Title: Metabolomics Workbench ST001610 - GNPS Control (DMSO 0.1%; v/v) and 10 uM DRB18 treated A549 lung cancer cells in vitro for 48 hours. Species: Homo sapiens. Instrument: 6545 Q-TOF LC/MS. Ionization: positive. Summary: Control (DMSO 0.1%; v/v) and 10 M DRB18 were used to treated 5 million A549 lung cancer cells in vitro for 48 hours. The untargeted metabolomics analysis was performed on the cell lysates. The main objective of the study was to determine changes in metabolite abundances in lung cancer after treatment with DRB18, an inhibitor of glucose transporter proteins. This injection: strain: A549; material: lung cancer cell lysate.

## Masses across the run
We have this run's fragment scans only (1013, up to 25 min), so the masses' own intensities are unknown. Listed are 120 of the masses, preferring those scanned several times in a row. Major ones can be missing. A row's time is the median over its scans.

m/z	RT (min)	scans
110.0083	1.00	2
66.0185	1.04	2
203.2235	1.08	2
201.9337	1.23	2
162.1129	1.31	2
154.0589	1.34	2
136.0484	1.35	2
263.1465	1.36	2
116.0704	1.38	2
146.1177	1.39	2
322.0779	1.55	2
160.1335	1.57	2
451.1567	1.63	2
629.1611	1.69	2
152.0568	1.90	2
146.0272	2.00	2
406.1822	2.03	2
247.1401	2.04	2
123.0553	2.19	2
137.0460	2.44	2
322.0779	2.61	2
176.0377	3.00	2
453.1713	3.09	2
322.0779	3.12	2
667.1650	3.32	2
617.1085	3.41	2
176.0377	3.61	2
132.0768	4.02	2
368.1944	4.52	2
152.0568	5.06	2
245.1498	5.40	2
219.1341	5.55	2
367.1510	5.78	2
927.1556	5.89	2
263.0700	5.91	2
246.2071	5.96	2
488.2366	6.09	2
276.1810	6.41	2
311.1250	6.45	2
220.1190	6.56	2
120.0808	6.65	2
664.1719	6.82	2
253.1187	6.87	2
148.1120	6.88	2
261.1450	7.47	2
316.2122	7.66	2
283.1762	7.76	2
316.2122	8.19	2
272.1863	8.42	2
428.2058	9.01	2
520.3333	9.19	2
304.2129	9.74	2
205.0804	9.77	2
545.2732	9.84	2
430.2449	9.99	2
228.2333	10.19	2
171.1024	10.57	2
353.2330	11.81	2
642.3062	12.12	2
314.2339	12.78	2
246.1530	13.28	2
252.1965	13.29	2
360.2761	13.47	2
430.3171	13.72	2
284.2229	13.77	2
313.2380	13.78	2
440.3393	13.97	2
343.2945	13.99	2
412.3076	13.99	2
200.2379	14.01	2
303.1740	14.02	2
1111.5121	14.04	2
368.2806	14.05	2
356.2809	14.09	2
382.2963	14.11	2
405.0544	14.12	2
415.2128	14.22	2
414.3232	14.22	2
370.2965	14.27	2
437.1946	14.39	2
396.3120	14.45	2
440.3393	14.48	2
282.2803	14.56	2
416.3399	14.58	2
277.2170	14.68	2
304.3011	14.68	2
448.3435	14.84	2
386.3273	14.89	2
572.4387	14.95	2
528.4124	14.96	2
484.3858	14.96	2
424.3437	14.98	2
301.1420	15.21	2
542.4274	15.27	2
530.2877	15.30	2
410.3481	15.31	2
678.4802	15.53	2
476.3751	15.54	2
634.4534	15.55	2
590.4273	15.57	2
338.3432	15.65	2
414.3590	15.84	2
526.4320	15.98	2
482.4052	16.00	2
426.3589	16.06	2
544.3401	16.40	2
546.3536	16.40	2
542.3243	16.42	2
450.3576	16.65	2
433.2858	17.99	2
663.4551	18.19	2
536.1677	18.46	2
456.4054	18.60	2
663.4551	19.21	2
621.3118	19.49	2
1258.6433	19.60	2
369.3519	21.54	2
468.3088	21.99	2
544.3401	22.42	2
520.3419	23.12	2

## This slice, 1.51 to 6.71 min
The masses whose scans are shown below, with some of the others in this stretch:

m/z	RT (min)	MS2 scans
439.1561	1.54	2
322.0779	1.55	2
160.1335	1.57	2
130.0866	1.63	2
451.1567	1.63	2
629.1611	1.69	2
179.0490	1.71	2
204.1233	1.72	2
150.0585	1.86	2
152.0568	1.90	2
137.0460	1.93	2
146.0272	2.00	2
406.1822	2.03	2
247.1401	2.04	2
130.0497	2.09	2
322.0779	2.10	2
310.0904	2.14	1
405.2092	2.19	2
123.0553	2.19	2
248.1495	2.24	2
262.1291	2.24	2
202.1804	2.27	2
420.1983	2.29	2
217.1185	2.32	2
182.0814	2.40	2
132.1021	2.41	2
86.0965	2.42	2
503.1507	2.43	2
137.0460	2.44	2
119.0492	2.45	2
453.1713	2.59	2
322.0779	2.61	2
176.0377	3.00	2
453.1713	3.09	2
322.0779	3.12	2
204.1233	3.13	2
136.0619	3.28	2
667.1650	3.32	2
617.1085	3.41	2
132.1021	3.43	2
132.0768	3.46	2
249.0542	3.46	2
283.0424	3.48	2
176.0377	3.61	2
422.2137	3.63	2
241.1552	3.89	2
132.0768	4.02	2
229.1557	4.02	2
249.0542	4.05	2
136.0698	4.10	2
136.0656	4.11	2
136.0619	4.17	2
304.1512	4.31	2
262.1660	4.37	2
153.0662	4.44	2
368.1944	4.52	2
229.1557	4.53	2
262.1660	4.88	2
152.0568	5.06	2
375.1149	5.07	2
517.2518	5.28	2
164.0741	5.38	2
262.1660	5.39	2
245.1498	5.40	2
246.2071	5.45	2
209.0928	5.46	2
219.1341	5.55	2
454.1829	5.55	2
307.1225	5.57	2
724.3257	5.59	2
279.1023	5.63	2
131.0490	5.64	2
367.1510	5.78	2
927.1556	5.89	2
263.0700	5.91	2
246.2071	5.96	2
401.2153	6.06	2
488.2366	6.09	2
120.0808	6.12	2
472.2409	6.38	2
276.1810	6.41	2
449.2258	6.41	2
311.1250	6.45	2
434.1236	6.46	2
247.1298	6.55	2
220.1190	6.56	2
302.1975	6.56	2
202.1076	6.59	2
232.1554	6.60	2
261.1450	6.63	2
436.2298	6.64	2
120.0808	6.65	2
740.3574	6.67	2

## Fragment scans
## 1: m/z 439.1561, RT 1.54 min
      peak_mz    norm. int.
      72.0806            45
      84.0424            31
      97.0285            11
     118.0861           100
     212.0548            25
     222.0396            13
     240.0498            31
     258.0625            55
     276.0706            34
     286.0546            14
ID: Small ions: 118.0861 C5H12NO2+, 97.0285 C5H5O2+, 72.0806 C4H10N+.

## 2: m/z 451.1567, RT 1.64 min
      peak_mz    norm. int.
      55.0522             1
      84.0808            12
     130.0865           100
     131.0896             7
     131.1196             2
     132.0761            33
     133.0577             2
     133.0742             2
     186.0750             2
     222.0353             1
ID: Small ions: 130.0865 C6H12NO2+, 84.0808 C5H10N+.

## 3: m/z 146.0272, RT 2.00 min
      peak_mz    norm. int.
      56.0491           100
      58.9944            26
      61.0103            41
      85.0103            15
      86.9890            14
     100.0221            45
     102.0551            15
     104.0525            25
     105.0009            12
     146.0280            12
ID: The ion is C5H8NO2S+.
Annotated peaks:
56.0491 C3H6N+ loss of C2H2O2S
58.9944 C2H3S+ loss of C3H5NO2
61.0103 C2H5S+ loss of C3H3NO2
85.0103 C4H5S+ loss of CH3NO2
86.9890 C3H3OS+ loss of C2H5NO
100.0221 C4H6NS+ loss of CH2O2
102.0551 C4H8NO2+ loss of CS
105.0009 C3H5O2S+ loss of C2H3N
146.0280 C5H8NO2S+ (precursor)

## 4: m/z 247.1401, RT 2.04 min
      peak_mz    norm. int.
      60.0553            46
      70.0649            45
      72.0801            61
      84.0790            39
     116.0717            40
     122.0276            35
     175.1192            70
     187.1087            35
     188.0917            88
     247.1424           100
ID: Small ions: 72.0801 C4H10N+, 70.0649 C4H8N+. Tentative formulas, best first: C9H19N4O4+, score 0.22.

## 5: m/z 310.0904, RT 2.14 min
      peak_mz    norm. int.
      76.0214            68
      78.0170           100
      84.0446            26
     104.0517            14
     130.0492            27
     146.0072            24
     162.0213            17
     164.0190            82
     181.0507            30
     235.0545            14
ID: Small ions: 130.0492 C5H8NO3+, 84.0446 C4H6NO+.

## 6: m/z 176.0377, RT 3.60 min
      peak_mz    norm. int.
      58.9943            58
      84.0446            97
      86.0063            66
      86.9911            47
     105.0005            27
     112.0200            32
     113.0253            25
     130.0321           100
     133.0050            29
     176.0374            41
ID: The ion is C6H10NO3S+. Likely class: Carboxylic acids and derivatives.
Annotated peaks:
58.9943 C2H3S+
84.0446 C4H6NO+ loss of C2H4O2S
86.0063 C3H4NS+ loss of C3H6O3
105.0005 C3H5O2S+ loss of C3H5NO
130.0321 C5H8NOS+ loss of CH2O2
176.0374 C6H10NO3S+ (precursor)
Candidates for C6H9NO3S [M+H]+, with the chance of each:
0.26 2-acetyl-1,3-thiazolidine-4-carboxylic acid, CC(=O)C1NC(C(=O)O)CS1
0.05 O=CCC1NC(C(=O)O)CS1 (in silico)
0.03 O=CC=CNC(CS)C(=O)O (in silico)
0.66 other

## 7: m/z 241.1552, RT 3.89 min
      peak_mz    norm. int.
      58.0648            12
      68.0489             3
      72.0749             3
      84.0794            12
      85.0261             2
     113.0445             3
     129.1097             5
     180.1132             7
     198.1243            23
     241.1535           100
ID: Ion formula probably C12H21N2O3+.
Annotated peaks:
58.0648 C3H8N+
68.0489 C4H6N+
180.1132 C11H16O2+•
241.1535 C12H21N2O3+ (precursor)

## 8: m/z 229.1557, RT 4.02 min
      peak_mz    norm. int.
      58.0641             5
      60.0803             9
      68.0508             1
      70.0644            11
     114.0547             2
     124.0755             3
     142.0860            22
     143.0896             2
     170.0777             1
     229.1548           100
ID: Tentatively Tmap, CC(C(=O)N1CCCC1C(=O)[O-])[N+](C)(C)C (C11H21N2O3, [M]+). Likely class: Carboxylic acids and derivatives.
Annotated peaks:
58.0641 C3H8N+
60.0803 C3H10N+
70.0644 C4H8N+
114.0547 C5H8NO2+
124.0755 C7H10NO+
142.0860 C7H12NO2+ loss of C4H9NO
229.1548 C11H21N2O3+ (precursor)
Candidates for C11H20N2O3 [M]+, with the chance of each:
0.70 Tmap, CC(C(=O)N1CCCC1C(=O)[O-])[N+](C)(C)C
0.30 other

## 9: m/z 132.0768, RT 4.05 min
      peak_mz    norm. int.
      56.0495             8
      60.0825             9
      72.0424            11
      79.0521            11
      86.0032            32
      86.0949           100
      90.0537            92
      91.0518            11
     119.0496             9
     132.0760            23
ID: Ion formula probably C4H10N3O2+. The call may need more than this one scan. Much of the strong signal is not assigned to this ion.

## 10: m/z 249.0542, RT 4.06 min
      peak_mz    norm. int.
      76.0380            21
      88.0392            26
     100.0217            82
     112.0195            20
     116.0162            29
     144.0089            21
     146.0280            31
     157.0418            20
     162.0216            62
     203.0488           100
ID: Likely formula C8H12N2O5S ([M+H]+, ion C8H13N2O5S+).
Annotated peaks:
88.0392 C3H6NO2+
100.0217 C4H6NS+
116.0162 C4H6NOS+
162.0216 C5H8NO3S+ loss of C3H5NO2
203.0488 C7H11N2O3S+ loss of CH2O2
Candidates for C8H12N2O5S [M+H]+, with the chance of each:
0.17 CC1(C(=O)O)NC(C(=O)NCC(=O)O)CS1 (in silico)
0.03 O=C(O)CNC(=O)C1CSCC(C(=O)O)N1 (in silico)
0.80 other

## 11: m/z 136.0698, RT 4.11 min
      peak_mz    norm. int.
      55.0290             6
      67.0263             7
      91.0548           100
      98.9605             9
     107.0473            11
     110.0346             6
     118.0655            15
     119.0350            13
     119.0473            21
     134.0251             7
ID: No annotation.

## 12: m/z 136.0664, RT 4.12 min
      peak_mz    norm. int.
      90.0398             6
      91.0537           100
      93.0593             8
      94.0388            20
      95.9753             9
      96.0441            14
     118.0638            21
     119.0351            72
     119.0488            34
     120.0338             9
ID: No confident match or formula.

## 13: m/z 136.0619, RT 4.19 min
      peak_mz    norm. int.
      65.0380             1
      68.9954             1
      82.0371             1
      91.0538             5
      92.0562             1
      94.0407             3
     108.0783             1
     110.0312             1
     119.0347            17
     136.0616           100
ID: The ion is C5H6N5+.
Annotated peaks:
94.0407 C4H4N3+ loss of CH2N2
119.0347 C5H3N4+ loss of NH3
136.0616 C5H6N5+ (precursor)

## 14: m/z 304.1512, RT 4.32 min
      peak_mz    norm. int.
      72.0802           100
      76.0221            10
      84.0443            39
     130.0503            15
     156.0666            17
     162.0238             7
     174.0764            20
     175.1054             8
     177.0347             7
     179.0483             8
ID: Likely formula C12H21N3O6 ([M+H]+, ion C12H22N3O6+).
Annotated peaks:
72.0802 C4H10N+
84.0443 C4H6NO+
130.0503 C5H8NO3+
174.0764 C7H12NO4+
Candidates for C12H21N3O6 [M+H]+, with the chance of each:
0.11 gamma-Glu-Val-Gly, CC(C)C(NC(=O)CCC(N)C(=O)O)C(=O)NCC(=O)O
0.89 other

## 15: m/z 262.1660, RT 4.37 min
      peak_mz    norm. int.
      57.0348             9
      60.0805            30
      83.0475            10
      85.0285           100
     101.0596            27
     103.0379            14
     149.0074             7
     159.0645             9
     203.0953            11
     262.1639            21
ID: Level 3: CAR 5:0;O | C12H23NO5 | [M+H]+.
Annotated peaks:
60.0805 C3H10N+
85.0285 C4H5O2+
101.0596 C5H9O2+
103.0379 C4H7O3+
159.0645 C7H11O4+
262.1639 C12H24NO5+ (precursor)

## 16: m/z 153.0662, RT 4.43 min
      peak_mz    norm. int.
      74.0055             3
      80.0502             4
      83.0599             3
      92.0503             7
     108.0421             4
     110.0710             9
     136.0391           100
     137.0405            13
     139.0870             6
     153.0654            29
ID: Likely formula C7H8N2O2 ([M+H]+, ion C7H9N2O2+). This scan alone may not settle the call.
Annotated peaks:
92.0503 C6H6N+ loss of CH3NO2
136.0391 C7H6NO2+ loss of NH3
153.0654 C7H9N2O2+ (precursor)
Candidates for C7H8N2O2 [M+H]+, with the chance of each:
0.40 N1-Methyl-4-pyridone-3-carboxamide, Cn1ccc(=O)c(C(N)=O)c1
0.60 other

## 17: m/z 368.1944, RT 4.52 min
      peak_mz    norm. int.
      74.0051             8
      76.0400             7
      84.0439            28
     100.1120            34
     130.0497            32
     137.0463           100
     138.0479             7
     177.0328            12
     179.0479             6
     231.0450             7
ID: Small ions: 130.0497 C5H8NO3+, 100.1120 C6H14N+, 84.0439 C4H6NO+, 76.0400 C2H6NO2+.

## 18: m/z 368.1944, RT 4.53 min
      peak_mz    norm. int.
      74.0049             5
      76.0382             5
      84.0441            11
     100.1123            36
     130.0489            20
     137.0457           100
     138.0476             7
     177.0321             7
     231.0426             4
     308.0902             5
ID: Small ions: 130.0489 C5H8NO3+, 100.1123 C6H14N+, 84.0441 C4H6NO+.

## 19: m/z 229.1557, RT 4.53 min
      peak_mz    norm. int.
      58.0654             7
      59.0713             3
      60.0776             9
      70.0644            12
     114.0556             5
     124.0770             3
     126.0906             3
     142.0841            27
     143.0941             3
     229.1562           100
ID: Small ions: 114.0556 C5H8NO2+, 70.0644 C4H8N+, 58.0654 C3H8N+.

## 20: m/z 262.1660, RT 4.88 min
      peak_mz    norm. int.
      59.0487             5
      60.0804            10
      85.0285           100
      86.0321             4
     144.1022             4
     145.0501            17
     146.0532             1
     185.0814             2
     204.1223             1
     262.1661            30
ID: CAR 5:0;O, C12H23NO5, [M+H]+; acylcarnitine by its class-specific fragments.
Annotated peaks:
59.0487 C3H7O+
60.0804 C3H10N+
85.0285 C4H5O2+
145.0501 C6H9O4+
262.1661 C12H24NO5+ (precursor)

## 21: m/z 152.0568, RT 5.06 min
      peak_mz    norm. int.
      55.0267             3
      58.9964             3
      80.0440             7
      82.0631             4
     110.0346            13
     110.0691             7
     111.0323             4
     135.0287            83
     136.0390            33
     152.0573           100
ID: Mass differences fit NH3 to 135.0287. Small ions: 110.0346 C4H4N3O+.

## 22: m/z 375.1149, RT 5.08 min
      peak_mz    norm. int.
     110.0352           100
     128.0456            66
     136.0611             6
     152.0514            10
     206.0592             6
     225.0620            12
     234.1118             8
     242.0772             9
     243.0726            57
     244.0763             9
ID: Likely Nc1c(C(=O)NC(CC(=O)O)C(=O)O)ncn1C1OC(CO)C(O)C1O (C13H18N4O9, [M+H]+). Likely class: Purine nucleosides.
Annotated peaks:
110.0352 C4H4N3O+
128.0456 C4H6N3O2+
136.0611 C4H10NO4+
225.0620 C8H9N4O4+
242.0772 C9H12N3O5+ from *C(=O)c1ncn(C2OC(CO)C(O)C2O)c1N
243.0726 C8H11N4O5+ from *n1cnc(C(=O)NC(CC(=O)O)C(=O)O)c1N
Candidates for C13H18N4O9 [M+H]+, with the chance of each:
0.70 Nc1c(C(=O)NC(CC(=O)O)C(=O)O)ncn1C1OC(CO)C(O)C1O
0.30 other

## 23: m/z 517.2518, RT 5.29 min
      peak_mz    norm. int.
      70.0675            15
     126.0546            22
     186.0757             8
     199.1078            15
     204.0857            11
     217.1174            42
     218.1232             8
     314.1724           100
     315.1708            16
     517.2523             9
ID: Likely formula C22H36N4O10 ([M+H]+, ion C22H37N4O10+). Likely class: Polypeptides.
Annotated peaks:
126.0546 C6H8NO2+
186.0757 C8H12NO4+
199.1078 C9H15N2O3+
204.0857 C8H14NO5+
217.1174 C9H17N2O4+
517.2523 C22H37N4O10+ (precursor)
Candidates for C22H36N4O10 [M+H]+, with the chance of each:
0.22 CC(=O)NC1C(OC(C)C(NC(=O)C2CCCN2C(=O)C2CCCN2)C(=O)O)OC(CO)C(O)C1O (in silico)
0.78 other

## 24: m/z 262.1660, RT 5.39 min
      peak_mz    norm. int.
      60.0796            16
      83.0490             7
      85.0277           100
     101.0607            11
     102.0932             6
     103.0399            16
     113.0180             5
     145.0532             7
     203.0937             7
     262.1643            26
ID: CAR 5:0;O, C12H23NO5, [M+H]+; acylcarnitine by its class-specific fragments. The places of the oxygens and of any double bond are not determined.
Annotated peaks:
83.0490 C5H7O+
85.0277 C4H5O2+
262.1643 C12H24NO5+ (precursor)

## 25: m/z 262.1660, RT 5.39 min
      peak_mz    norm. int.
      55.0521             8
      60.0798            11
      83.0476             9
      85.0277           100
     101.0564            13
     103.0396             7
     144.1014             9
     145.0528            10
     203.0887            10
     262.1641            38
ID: CAR 5:0;O, C12H23NO5, [M+H]+; acylcarnitine by its class-specific fragments.
Annotated peaks:
60.0798 C3H10N+
85.0277 C4H5O2+
103.0396 C4H7O3+
144.1014 C7H14NO2+
262.1641 C12H24NO5+ (precursor)

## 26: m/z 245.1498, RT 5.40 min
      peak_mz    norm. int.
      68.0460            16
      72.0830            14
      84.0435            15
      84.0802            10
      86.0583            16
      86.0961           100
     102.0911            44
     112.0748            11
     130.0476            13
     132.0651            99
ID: Likely formula C11H20N2O4 ([M+H]+, ion C11H21N2O4+).
Annotated peaks:
84.0435 C4H6NO+
84.0802 C5H10N+
86.0961 C5H12N+
102.0911 C5H12NO+
112.0748 C6H10NO+
132.0651 C5H10NO3+
Candidates for C11H20N2O4 [M+H]+, with the chance of each:
0.21 CC(C)CC(N)C(=O)N1CC(O)CC1C(=O)O
0.15 isoleucyl-hydroxyproline, CCC(C)C(N)C(=O)N1CC(O)CC1C(=O)O
0.64 other

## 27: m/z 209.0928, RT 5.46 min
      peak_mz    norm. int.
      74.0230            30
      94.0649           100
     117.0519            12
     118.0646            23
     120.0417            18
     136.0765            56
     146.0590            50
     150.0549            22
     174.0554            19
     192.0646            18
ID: Tentative: Kynurenine (C10H12N2O3, [M+H]+), Nc1ccccc1C(=O)CC(N)C(=O)O, or a close isomer. (Organic oxygen compounds > Organooxygen compounds).
Annotated peaks:
74.0230 C2H4NO2+
94.0649 C6H8N+
118.0646 C8H8N+ loss of C2H5NO3
136.0765 C8H10NO+ loss of C2H3NO2
146.0590 C9H8NO+ loss of CH5NO2
150.0549 C8H8NO2+ loss of C2H5NO
174.0554 C10H8NO2+ loss of H2O + NH3
192.0646 C10H10NO3+ loss of NH3

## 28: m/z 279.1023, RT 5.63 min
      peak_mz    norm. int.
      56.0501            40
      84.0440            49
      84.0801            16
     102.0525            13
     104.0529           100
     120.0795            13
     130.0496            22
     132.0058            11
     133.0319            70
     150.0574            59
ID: Level 3: C10H18N2O5S | [M+H]+ | gamma-Glutamylmethionine or isomer | CSCCC(N=C(O)CCC(N)C(=O)O)C(=O)O. Class: Organic acids and derivatives > Carboxylic acids and derivatives.
Annotated peaks:
56.0501 C3H6N+
84.0440 C4H6NO+
104.0529 C4H10NS+
130.0496 C5H8NO3+
133.0319 C5H9O2S+
150.0574 C5H12NO2S+

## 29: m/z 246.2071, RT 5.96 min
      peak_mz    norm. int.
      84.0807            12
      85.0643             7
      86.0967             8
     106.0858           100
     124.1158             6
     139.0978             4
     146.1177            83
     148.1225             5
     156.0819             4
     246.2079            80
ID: Likely formula C13H27NO3 ([M+H]+, ion C13H28NO3+).
Annotated peaks:
84.0807 C5H10N+
85.0643 C5H9O+
86.0967 C5H12N+
106.0858 C4H12NO2+
146.1177 C7H16NO2+
246.2079 C13H28NO3+ (precursor)
Candidates for C13H27NO3 [M+H]+, with the chance of each:
0.17 CC1(C)CC(O)CC(C)(C)N1CCOCCO (in silico)
0.09 CC(C)(O)CON1C(C)(C)CC(O)CC1(C)C
0.74 other

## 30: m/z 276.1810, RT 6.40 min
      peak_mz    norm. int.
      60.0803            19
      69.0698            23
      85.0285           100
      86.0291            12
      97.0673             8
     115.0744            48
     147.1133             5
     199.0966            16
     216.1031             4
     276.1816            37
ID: Lipid: CAR 6:0;O (C13H25NO5, [M+H]+).
Annotated peaks:
60.0803 C3H10N+
69.0698 C5H9+
85.0285 C4H5O2+
115.0744 C6H11O2+
199.0966 C10H15O4+
276.1816 C13H26NO5+ (precursor)

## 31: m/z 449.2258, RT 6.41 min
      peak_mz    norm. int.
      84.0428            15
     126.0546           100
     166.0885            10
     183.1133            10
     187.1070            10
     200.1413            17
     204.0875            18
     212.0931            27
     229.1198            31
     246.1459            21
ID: Likely formula C18H32N4O9 ([M+H]+, ion C18H33N4O9+).
Annotated peaks:
126.0546 C6H8NO2+
183.1133 C9H15N2O2+
187.1070 C8H15N2O3+
204.0875 C8H14NO5+
212.0931 C13H12N2O+•
229.1198 C13H15N3O+•
Candidates for C18H32N4O9 [M+H]+, with the chance of each:
0.10 CC(=O)NC1C(NC(=O)CC(N)C(=O)NC(CC(C)C)C(=O)O)OC(CO)C(O)C1O (in silico)
0.03 CCC(C)C(NC(=O)C(N)CC(=O)NC1OC(CO)C(O)C(O)C1NC(C)=O)C(=O)O (in silico)
0.87 other

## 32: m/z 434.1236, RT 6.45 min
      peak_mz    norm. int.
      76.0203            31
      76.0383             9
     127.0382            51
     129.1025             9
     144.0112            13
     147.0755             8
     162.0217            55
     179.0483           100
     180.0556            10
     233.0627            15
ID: Likely formula C16H23N3O9S ([M+H]+, ion C16H24N3O9S+). Likely class: Carboxylic acids and derivatives.
Annotated peaks:
76.0383 C2H6NO2+
127.0382 C6H7O3+
129.1025 C6H13N2O+
144.0112 C5H6NO2S+
147.0755 C5H11N2O3+
162.0217 C5H8NO3S+
180.0556 C11H6N3+

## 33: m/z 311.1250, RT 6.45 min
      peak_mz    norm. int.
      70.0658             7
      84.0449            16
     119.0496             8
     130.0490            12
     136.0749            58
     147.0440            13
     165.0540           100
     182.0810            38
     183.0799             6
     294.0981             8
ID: Glutamyltyrosine, C14H18N2O6, [M+H]+, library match (level 2). SMILES NC(CCC(O)=NC(Cc1ccc(O)cc1)C(=O)O)C(=O)O. (Carboxylic acids and derivatives).
Annotated peaks:
84.0449 C4H6NO+
119.0496 C8H7O+
130.0490 C5H8NO3+
136.0749 C8H10NO+ tyrosine immonium
147.0440 C9H7O2+
165.0540 C9H9O3+ from *C(Cc1ccc(O)cc1)C(=O)O
182.0810 C9H12NO3+
294.0981 C14H16NO6+ loss of NH3

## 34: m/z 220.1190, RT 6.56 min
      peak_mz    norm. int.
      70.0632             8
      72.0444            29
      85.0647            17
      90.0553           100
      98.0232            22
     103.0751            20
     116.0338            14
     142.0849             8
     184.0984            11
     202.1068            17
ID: [M+H]+, C9H17NO5, CC(C)(CO)C(O)C(=O)NCCC(=O)O, pantothenic acid [level 2].
Annotated peaks:
72.0444 C3H6NO+
85.0647 C5H9O+
90.0553 C3H8NO2+
98.0232 C4H4NO2+
103.0751 C5H11O2+ from *C(O)C(C)(C)CO
116.0338 C4H6NO3+ from *C(=O)NCCC(=O)O
202.1068 C9H16NO4+ loss of H2O

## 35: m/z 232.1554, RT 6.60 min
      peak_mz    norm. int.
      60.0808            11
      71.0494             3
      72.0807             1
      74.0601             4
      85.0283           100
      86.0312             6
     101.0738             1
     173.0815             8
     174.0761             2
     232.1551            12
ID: Lipid CAR 4:0 (C11H21NO4, [M+H]+), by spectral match. Branching and the place of the chain on the backbone are not determined. Compound class: acylcarnitine.
Annotated peaks:
60.0808 C3H10N+
71.0494 C4H7O+
85.0283 C4H5O2+
173.0815 C8H13O4+ loss of C3H9N
232.1551 C11H22NO4+ (precursor)

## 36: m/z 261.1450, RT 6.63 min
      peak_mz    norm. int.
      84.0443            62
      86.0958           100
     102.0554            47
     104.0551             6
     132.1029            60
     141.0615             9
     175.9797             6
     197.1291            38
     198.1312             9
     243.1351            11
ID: Likely formula C11H20N2O5 ([M+H]+, ion C11H21N2O5+). Likely class: Carboxylic acids and derivatives.
Annotated peaks:
84.0443 C4H6NO+
86.0958 C5H12N+
102.0554 C4H8NO2+
197.1291 C10H17N2O2+ loss of CH2O2 + H2O
243.1351 C11H19N2O4+ loss of H2O
Candidates for C11H20N2O5 [M+H]+, with the chance of each:
0.50 Glu-Leu, CC(C)CC(NC(=O)C(N)CCC(=O)O)C(=O)O
0.04 glutamylisoleucine, CCC(C)C(NC(=O)C(N)CCC(=O)O)C(=O)O
0.46 other

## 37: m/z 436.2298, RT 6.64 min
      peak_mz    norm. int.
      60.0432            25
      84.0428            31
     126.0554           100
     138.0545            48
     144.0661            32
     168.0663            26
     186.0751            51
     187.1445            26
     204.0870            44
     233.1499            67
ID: Likely formula C18H33N3O9 ([M+H]+, ion C18H34N3O9+). Likely class: Organooxygen compounds.
Annotated peaks:
126.0554 C6H8NO2+
138.0545 C7H8NO2+
144.0661 C6H10NO3+
168.0663 C8H10NO3+
186.0751 C8H12NO4+
187.1445 C9H19N2O2+
204.0870 C8H14NO5+
233.1499 C10H21N2O4+
Candidates for C18H33N3O9 [M+H]+, with the chance of each:
0.10 CC(=O)NC1C(OC(C)C(N)C(=O)NC(CC(C)C)C(=O)O)OC(CO)C(O)C1O (in silico)
0.06 CCC(C)C(NC(=O)C(N)C(C)OC1OC(CO)C(O)C(O)C1NC(C)=O)C(=O)O (in silico)
0.84 other

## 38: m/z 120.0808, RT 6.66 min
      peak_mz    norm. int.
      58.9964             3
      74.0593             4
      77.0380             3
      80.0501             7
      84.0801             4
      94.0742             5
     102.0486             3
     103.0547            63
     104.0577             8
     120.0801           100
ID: The ion is C8H10N+.
Annotated peaks:
77.0380 C6H5+ loss of C2H5N
80.0501 C5H6N+ loss of C3H4
103.0547 C8H7+ loss of NH3
120.0801 C8H10N+ (precursor)

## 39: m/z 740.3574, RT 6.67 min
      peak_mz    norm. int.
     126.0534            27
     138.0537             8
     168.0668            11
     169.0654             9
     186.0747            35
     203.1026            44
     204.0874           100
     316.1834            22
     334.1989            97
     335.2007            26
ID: C40H47FN7O6+ fits the precursor's mass; [M+H]+ of C40H46FN7O6. Structure not assigned.
Annotated peaks:
126.0534 C4H6N4O+•

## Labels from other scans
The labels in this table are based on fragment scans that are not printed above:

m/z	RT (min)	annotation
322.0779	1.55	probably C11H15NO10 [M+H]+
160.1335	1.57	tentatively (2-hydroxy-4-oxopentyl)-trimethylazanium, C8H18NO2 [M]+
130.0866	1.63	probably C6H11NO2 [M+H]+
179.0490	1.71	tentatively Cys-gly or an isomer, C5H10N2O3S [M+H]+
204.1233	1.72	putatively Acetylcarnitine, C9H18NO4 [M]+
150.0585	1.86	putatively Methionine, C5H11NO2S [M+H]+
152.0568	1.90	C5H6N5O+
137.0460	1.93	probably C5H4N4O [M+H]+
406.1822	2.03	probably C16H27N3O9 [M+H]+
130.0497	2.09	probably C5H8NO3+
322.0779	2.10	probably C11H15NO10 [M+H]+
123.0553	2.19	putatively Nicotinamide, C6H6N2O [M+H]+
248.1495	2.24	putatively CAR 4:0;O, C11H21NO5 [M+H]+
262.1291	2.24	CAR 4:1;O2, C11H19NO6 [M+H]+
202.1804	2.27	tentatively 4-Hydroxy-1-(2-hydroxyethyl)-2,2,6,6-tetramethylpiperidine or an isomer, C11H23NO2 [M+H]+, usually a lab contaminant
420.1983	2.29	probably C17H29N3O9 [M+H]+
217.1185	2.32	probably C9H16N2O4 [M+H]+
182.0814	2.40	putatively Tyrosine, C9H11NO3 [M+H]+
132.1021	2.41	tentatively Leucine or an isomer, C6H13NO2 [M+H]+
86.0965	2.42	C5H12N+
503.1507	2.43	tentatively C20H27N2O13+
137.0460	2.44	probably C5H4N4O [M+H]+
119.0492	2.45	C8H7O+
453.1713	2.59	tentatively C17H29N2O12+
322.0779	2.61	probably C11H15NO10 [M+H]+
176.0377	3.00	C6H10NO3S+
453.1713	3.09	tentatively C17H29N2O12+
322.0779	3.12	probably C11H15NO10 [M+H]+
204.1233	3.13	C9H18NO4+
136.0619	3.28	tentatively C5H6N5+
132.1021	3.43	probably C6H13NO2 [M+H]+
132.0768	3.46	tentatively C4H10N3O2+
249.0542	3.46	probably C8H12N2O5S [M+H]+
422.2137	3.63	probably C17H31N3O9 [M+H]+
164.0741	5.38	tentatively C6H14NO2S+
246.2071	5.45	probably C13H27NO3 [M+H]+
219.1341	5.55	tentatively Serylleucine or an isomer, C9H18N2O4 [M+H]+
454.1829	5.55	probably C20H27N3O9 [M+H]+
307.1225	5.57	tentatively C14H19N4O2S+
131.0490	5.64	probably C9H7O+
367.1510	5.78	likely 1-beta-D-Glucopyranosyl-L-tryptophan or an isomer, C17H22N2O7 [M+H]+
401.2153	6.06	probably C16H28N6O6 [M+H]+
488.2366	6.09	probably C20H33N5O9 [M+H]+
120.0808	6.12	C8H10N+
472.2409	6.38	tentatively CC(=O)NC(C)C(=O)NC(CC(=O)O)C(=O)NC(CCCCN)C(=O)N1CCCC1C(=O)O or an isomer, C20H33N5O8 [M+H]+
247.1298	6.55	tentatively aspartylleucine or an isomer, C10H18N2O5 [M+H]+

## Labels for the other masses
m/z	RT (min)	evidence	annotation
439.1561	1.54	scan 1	unassigned
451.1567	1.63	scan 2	unassigned
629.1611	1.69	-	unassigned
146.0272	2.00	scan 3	C5H8NO2S+
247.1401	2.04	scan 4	unassigned
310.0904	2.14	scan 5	unassigned
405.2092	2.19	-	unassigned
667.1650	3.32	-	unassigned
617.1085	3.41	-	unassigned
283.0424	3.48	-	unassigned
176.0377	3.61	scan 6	C6H10NO3S+
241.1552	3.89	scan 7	tentatively C12H21N2O3+
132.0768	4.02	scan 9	tentatively C4H10N3O2+ (the spectrum may be mixed)
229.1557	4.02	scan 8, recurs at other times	tentatively Tmap, C11H21N2O3 [M]+ (perhaps background, or a peak's tail)
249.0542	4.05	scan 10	probably C8H12N2O5S [M+H]+
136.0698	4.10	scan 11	unassigned
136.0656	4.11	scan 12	unassigned
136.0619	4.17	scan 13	C5H6N5+
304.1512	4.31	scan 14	probably C12H21N3O6 [M+H]+
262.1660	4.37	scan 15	CAR 5:0;O, C12H23NO5 [M+H]+
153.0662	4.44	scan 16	probably C7H8N2O2 [M+H]+
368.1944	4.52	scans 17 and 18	unassigned
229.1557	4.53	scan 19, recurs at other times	unassigned (perhaps background, or a peak's tail)
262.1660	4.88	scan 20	CAR 5:0;O, C12H23NO5 [M+H]+
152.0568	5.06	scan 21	unassigned
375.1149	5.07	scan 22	likely Nc1c(C(=O)NC(CC(=O)O)C(=O)O)ncn1C1OC(CO)C(O)C1O, C13H18N4O9 [M+H]+
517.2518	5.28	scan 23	probably C22H36N4O10 [M+H]+
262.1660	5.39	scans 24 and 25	CAR 5:0;O, C12H23NO5 [M+H]+
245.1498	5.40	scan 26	probably C11H20N2O4 [M+H]+
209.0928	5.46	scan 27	tentatively Kynurenine or an isomer, C10H12N2O3 [M+H]+
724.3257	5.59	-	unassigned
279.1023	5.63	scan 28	tentatively gamma-Glutamylmethionine or an isomer, C10H18N2O5S [M+H]+
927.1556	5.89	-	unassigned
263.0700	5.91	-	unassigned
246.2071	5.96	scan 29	probably C13H27NO3 [M+H]+
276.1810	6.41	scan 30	CAR 6:0;O, C13H25NO5 [M+H]+
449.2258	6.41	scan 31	probably C18H32N4O9 [M+H]+
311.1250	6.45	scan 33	putatively Glutamyltyrosine, C14H18N2O6 [M+H]+
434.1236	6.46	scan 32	probably C16H23N3O9S [M+H]+
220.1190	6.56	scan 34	putatively pantothenic acid, C9H17NO5 [M+H]+
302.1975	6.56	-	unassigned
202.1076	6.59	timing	probably [M+H-H2O]+ of the molecule that gives 220.1190 (putatively pantothenic acid)
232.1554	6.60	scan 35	putatively CAR 4:0, C11H21NO4 [M+H]+
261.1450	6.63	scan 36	probably C11H20N2O5 [M+H]+
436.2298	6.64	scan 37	probably C18H33N3O9 [M+H]+
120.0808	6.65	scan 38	C8H10N+
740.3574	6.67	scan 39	probably C40H46FN7O6 [M+H]+

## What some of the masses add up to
- At 6.56 min, 2 masses probably come from one molecule, putatively pantothenic acid (C9H17NO5): 220.1190 [M+H]+ and 202.1076 [M+H-H2O]+.